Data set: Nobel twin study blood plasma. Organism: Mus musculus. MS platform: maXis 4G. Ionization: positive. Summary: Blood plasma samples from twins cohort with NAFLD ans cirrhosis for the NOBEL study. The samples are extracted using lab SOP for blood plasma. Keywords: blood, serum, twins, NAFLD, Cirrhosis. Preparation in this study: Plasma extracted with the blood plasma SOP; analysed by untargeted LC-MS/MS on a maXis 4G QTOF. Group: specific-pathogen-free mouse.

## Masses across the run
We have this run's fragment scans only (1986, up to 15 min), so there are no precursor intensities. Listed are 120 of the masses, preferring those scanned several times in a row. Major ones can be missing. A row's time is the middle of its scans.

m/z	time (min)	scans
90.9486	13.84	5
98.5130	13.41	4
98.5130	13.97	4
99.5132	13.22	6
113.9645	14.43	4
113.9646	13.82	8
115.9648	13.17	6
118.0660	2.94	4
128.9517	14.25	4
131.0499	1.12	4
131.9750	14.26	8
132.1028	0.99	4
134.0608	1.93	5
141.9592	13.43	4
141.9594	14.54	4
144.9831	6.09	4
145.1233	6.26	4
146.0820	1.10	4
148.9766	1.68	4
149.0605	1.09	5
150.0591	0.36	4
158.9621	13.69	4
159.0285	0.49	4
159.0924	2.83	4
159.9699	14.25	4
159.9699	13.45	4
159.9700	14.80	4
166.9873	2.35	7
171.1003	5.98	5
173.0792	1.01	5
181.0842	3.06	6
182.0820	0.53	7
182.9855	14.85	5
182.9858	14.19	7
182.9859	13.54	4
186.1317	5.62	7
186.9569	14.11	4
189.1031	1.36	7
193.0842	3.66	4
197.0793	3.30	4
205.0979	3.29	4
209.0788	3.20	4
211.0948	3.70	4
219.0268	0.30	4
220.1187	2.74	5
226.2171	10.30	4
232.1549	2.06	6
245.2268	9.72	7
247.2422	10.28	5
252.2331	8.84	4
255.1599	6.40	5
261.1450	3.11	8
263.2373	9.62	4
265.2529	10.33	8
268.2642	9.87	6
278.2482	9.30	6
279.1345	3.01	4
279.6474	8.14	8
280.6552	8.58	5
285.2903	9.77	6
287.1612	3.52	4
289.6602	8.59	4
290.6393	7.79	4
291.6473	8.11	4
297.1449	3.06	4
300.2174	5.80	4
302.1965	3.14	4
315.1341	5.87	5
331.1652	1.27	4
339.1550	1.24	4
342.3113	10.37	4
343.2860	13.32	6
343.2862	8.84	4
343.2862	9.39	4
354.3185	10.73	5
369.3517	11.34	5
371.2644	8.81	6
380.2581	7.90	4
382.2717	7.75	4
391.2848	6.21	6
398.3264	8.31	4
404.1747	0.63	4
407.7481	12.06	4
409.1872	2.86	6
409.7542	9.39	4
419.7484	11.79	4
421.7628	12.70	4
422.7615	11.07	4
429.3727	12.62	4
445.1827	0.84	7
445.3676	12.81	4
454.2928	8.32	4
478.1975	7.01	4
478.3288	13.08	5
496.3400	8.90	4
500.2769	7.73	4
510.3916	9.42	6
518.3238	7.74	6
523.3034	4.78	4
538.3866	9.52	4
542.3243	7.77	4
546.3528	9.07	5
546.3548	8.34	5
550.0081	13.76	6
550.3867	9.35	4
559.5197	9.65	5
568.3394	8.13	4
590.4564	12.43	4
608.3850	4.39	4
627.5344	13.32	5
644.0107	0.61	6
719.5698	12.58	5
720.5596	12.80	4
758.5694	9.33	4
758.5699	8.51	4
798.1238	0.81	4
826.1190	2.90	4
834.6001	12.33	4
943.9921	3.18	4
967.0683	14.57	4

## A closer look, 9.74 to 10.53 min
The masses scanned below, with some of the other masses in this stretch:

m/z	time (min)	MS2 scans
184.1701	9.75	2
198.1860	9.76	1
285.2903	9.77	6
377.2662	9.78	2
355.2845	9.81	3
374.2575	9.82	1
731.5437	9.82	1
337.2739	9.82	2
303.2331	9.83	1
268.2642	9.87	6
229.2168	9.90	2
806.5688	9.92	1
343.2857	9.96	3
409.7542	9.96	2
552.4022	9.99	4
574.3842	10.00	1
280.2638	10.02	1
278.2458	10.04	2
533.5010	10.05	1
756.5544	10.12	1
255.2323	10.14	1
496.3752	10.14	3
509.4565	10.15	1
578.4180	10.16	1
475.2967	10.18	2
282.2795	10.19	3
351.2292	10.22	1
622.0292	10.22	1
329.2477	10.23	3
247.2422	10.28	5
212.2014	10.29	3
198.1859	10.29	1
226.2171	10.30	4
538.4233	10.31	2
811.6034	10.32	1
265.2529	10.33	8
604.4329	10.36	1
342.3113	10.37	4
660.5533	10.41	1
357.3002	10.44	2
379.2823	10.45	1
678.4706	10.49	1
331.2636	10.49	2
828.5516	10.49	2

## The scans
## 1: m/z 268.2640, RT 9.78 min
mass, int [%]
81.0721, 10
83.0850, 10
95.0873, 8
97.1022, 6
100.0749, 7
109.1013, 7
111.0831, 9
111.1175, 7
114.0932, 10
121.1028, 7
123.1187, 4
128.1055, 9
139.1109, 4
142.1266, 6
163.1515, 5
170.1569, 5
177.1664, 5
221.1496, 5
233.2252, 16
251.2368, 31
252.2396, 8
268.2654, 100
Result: Tentative composition C17H34NO+.

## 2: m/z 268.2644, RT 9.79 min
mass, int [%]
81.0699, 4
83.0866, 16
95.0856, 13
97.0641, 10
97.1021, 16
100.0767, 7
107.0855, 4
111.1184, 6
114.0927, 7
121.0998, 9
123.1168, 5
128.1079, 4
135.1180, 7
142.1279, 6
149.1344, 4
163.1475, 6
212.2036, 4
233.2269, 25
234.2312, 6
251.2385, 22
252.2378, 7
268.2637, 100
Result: Losses from the precursor: NH3 to 251.2385, C4H8 to 212.2036. Likely the lipid FA 17:1 amide (C17H33NO, [M+H]+).

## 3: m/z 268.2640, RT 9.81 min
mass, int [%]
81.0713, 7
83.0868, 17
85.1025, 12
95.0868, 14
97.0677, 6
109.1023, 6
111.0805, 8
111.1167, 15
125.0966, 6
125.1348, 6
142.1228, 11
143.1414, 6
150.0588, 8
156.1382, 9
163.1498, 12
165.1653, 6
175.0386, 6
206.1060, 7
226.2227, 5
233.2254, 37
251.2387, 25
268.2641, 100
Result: Losses from the precursor: NH3 to 251.2387. Tentative composition C17H34NO+.

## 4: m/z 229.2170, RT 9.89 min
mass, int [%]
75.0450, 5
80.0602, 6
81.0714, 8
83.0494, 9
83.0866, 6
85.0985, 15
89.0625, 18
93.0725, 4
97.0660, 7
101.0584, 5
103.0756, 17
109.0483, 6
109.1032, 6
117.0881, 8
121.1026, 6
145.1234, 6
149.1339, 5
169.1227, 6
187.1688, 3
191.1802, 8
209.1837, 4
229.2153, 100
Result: By mass alone: 145.1234 C8H17O2+, 83.0866 C6H11+, 75.0450 C3H7O2+.

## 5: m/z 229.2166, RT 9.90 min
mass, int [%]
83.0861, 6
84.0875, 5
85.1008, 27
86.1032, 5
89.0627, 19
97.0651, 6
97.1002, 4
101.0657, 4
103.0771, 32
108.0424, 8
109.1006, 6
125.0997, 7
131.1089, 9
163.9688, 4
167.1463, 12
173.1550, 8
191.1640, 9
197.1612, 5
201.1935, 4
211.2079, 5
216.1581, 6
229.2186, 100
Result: Losses from the precursor: H2O to 211.2079, C4H8 to 173.1550. C14H29O2+; most likely C14H28O2 as [M+H]+. No structure assigned.

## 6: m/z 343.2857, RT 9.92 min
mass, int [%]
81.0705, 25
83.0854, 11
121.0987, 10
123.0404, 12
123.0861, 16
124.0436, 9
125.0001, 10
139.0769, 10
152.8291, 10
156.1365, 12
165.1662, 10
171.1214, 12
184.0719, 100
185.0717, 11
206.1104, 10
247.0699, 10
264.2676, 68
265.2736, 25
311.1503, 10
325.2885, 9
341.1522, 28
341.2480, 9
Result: By mass alone: 139.0769 C8H11O2+, 83.0854 C6H11+, 81.0705 C6H9+.

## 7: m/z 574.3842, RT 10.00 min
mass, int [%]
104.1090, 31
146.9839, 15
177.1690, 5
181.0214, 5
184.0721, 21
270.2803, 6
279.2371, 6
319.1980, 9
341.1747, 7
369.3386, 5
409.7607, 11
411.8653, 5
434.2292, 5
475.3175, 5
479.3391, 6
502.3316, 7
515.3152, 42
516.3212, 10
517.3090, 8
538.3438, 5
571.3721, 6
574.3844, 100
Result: Losses from the precursor: C3H9N to 515.3152. A weak lead: LPC 20:0, C28H58NO7P, [M+Na]+.

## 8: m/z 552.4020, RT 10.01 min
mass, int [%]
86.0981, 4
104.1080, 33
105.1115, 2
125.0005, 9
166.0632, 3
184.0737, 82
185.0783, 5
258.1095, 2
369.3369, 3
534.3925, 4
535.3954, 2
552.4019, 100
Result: Comes out with scan 7, and the two masses fit one molecule, C28H58NO7P, as [M+Na]+ there and [M+H]+ here. [M+H]+ of LPC 20:0, C28H58NO7P (rule-based lipid annotation).

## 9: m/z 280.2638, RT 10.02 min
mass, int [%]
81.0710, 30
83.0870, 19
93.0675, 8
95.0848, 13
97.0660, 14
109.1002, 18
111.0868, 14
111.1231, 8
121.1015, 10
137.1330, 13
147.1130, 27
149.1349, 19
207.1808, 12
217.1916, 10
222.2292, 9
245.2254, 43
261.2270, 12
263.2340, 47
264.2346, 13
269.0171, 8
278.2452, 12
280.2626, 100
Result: By mass alone: 137.1330 C10H17+, 121.1015 C9H13+, 97.0660 C6H9O+, 81.0710 C6H9+.

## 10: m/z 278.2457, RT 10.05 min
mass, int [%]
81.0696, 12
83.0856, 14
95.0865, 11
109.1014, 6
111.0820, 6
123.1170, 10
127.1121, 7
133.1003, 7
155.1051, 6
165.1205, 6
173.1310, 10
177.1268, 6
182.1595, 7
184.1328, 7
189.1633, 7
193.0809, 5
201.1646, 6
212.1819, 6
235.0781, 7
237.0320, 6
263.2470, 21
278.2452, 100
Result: Tentative composition C16H33NNaO+. Another ion of the same compound would help confirm this.

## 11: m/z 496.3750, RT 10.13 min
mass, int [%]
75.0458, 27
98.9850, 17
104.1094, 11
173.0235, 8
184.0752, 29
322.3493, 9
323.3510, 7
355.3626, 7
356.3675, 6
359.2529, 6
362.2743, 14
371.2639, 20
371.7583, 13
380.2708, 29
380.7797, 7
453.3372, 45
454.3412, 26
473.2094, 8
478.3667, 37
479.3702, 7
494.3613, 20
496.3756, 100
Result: Losses from the precursor: H2O to 478.3667. Tentative composition C25H55NO6P+. This scan alone may not settle the call.

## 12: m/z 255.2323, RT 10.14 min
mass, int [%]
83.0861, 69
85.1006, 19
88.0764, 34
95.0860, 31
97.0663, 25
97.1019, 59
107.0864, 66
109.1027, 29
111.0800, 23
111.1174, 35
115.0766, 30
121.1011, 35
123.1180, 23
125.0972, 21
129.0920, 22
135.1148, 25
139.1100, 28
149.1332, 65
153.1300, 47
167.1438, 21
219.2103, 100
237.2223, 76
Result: Losses from the precursor: H2O to 237.2223. The ion is C16H31O2+.

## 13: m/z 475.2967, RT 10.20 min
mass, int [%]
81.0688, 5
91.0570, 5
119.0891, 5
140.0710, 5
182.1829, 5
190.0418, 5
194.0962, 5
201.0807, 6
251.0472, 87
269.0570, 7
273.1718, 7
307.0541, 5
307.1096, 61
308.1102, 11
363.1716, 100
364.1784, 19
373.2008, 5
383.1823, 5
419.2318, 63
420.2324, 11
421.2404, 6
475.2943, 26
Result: Tentative composition C28H44O4P+. This scan alone may not settle the call.

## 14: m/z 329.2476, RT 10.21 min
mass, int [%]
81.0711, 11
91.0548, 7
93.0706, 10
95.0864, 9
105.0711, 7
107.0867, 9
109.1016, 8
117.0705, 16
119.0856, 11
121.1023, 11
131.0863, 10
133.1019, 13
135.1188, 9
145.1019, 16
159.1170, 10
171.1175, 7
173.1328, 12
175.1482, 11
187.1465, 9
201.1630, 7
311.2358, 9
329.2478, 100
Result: Lipid FA 22:6 (C22H32O2, [M+H]+), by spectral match. Belongs to fatty acid.

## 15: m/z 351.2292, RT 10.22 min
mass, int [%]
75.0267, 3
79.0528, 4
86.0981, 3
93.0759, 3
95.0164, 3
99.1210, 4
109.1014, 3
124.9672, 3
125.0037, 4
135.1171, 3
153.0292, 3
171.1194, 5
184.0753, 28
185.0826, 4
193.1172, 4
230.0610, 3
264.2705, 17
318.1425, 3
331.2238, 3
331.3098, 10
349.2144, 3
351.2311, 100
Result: Comes out with scan 14, and the two masses fit one molecule, C22H32O2, as [M+H]+ there and [M+Na]+ here. Without that clue: Losses from the precursor: HF to 331.2238. By mass alone: 135.1171 C10H15+, 109.1014 C8H13+.

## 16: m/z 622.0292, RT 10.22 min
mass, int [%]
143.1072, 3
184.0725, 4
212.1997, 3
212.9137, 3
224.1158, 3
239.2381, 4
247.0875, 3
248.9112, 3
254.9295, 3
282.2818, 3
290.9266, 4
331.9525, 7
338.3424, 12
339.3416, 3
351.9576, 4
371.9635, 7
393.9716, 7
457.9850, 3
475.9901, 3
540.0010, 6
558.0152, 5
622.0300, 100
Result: Losses from the precursor: CH2O2 + H2O to 558.0152.

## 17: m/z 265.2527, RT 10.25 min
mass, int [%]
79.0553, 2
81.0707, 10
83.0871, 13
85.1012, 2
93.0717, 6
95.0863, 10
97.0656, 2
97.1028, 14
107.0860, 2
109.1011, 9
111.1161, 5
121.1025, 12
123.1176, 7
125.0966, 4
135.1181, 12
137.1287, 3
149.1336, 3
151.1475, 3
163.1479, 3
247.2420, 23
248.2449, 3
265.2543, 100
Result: The ion is C18H33O+. Likely class: Fatty Acyls.

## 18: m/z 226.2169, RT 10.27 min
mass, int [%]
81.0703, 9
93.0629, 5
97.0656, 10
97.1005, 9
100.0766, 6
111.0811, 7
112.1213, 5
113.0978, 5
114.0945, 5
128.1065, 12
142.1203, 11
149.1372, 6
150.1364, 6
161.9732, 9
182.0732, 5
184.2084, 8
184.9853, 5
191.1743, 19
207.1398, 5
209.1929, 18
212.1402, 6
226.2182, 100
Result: Losses from the precursor: C2H2O to 184.2084. Tentative composition C14H28NO+.

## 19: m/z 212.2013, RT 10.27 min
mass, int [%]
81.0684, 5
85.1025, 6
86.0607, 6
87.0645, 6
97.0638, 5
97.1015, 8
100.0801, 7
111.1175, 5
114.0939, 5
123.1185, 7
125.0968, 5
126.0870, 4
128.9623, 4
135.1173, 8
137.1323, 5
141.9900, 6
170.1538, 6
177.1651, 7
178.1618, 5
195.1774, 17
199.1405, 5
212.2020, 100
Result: Losses from the precursor: H2O + NH3 to 177.1651. Tentative composition C13H26NO+.

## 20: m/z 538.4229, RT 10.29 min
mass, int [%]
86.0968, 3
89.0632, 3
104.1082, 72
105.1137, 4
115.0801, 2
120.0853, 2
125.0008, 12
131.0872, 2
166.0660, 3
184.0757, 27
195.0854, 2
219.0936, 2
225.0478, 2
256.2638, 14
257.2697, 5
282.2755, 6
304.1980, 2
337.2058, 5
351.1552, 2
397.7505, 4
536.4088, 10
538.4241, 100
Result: A weak lead: LPC O-20:0, C28H60NO6P, [M+H]+. This scan alone may not settle the call.

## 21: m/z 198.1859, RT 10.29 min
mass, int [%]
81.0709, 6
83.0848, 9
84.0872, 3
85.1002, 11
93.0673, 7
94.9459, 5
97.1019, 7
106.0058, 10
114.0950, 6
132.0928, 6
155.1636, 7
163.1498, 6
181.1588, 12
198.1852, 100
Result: Losses from the precursor: H2O + NH3 to 163.1498. Tentative composition C12H24NO+.

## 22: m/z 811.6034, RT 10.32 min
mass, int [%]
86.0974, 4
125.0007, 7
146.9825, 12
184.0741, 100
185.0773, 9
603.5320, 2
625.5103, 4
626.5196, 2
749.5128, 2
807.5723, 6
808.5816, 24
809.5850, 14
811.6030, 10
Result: [M+H]+ of PC 38:4, C46H84NO8P. What was isolated is the M+1 isotope of that ion.

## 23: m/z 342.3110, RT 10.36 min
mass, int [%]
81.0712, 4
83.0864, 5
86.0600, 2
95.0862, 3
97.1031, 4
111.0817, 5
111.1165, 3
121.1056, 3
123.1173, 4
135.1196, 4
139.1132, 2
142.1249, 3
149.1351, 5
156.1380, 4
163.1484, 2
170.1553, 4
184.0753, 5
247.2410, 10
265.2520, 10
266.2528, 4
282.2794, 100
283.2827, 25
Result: By mass alone: 83.0864 C6H11+. Formula candidates: C19H40N3O2+ 0.16.

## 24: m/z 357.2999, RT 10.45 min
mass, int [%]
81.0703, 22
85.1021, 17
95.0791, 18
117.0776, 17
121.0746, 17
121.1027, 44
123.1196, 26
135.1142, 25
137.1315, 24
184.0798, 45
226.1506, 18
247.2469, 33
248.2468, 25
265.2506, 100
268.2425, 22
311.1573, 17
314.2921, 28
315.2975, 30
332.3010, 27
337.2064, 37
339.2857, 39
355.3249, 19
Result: The ion is C21H41O4+. Much of the strong signal is not assigned to this ion.

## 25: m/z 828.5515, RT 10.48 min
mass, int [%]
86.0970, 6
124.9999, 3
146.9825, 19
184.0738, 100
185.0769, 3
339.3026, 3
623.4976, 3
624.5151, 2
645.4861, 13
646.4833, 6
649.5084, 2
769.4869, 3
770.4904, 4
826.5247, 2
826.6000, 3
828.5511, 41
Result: Tentative composition C46H80NNaO8P+. Likely class: Glycerophospholipids.

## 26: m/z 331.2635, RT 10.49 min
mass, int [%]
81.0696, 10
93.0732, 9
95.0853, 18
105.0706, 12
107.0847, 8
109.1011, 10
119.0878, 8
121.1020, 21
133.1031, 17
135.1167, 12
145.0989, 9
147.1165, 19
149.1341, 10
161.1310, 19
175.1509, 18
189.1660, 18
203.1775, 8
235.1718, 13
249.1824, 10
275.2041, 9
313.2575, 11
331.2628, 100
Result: By mass alone: 121.1020 C9H13+, 109.1011 C8H13+, 105.0706 C8H9+, 95.0853 C7H11+, 81.0696 C6H9+.

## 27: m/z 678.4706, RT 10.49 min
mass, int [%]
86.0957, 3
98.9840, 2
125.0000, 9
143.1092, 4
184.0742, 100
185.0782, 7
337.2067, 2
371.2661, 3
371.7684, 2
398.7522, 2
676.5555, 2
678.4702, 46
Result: C35H69NO9P+; most likely C35H68NO9P as [M+H]+. No structure assigned. Likely class: Glycerophospholipids. This scan alone may not settle the call.

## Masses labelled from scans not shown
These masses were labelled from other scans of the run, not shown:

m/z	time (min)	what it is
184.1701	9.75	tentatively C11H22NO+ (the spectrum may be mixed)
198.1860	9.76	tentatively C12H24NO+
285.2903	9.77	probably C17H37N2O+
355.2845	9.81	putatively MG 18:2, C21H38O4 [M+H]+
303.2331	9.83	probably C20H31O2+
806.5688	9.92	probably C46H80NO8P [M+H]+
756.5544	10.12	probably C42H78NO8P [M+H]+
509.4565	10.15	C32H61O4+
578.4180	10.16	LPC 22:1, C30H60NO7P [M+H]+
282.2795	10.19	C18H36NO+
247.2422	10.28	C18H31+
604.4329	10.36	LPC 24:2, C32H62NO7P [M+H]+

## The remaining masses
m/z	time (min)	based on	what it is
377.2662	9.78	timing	probably [M+Na]+ of the molecule that gives 355.2845 (putatively MG 18:2)
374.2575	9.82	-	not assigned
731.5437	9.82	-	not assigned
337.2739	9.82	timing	probably [M+H-H2O]+ of the molecule that gives 355.2845 (putatively MG 18:2)
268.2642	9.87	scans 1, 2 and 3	likely FA 17:1 amide, C17H33NO [M+H]+, usually a lab contaminant
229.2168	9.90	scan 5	probably C14H28O2 [M+H]+
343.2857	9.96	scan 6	not assigned
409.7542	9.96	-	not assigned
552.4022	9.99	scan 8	LPC 20:0, C28H58NO7P [M+H]+
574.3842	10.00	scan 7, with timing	probably [M+Na]+ of the molecule that gives 552.4022 (LPC 20:0)
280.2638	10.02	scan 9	not assigned
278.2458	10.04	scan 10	tentatively C16H33NNaO+
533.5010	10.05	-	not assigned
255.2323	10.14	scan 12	C16H31O2+
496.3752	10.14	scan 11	tentatively C25H55NO6P+
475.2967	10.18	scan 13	tentatively C28H44O4P+
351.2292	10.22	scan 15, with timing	probably [M+Na]+ of the molecule that gives 329.2477 (putatively FA 22:6)
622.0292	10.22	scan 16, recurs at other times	not assigned (perhaps background, or a peak's tail)
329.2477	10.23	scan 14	putatively FA 22:6, C22H32O2 [M+H]+
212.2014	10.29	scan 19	tentatively C13H26NO+
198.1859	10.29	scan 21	tentatively C12H24NO+
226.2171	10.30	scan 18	tentatively C14H28NO+
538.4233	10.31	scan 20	tentatively LPC O-20:0, C28H60NO6P [M+H]+
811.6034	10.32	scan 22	perhaps an isotope peak of C46H85NO8P+
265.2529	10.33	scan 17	C18H33O+
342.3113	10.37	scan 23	not assigned
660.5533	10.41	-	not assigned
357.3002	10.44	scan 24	probably C21H41O4+ (the spectrum may be mixed)
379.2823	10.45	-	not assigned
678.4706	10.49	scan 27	probably C35H68NO9P [M+H]+
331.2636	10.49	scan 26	not assigned
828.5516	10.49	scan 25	tentatively C46H80NNaO8P+

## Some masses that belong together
- At 9.81 min, 3 masses probably come from one molecule, putatively MG 18:2 (C21H38O4): 355.2845 [M+H]+, 377.2662 [M+Na]+ and 337.2739 [M+H-H2O]+.
- At 9.99 min, 2 masses probably come from one molecule, LPC 20:0 (C28H58NO7P): 552.4022 [M+H]+ and 574.3842 [M+Na]+.
- At 10.23 min, 2 masses probably come from one molecule, putatively FA 22:6 (C22H32O2): 329.2477 [M+H]+ and 351.2292 [M+Na]+.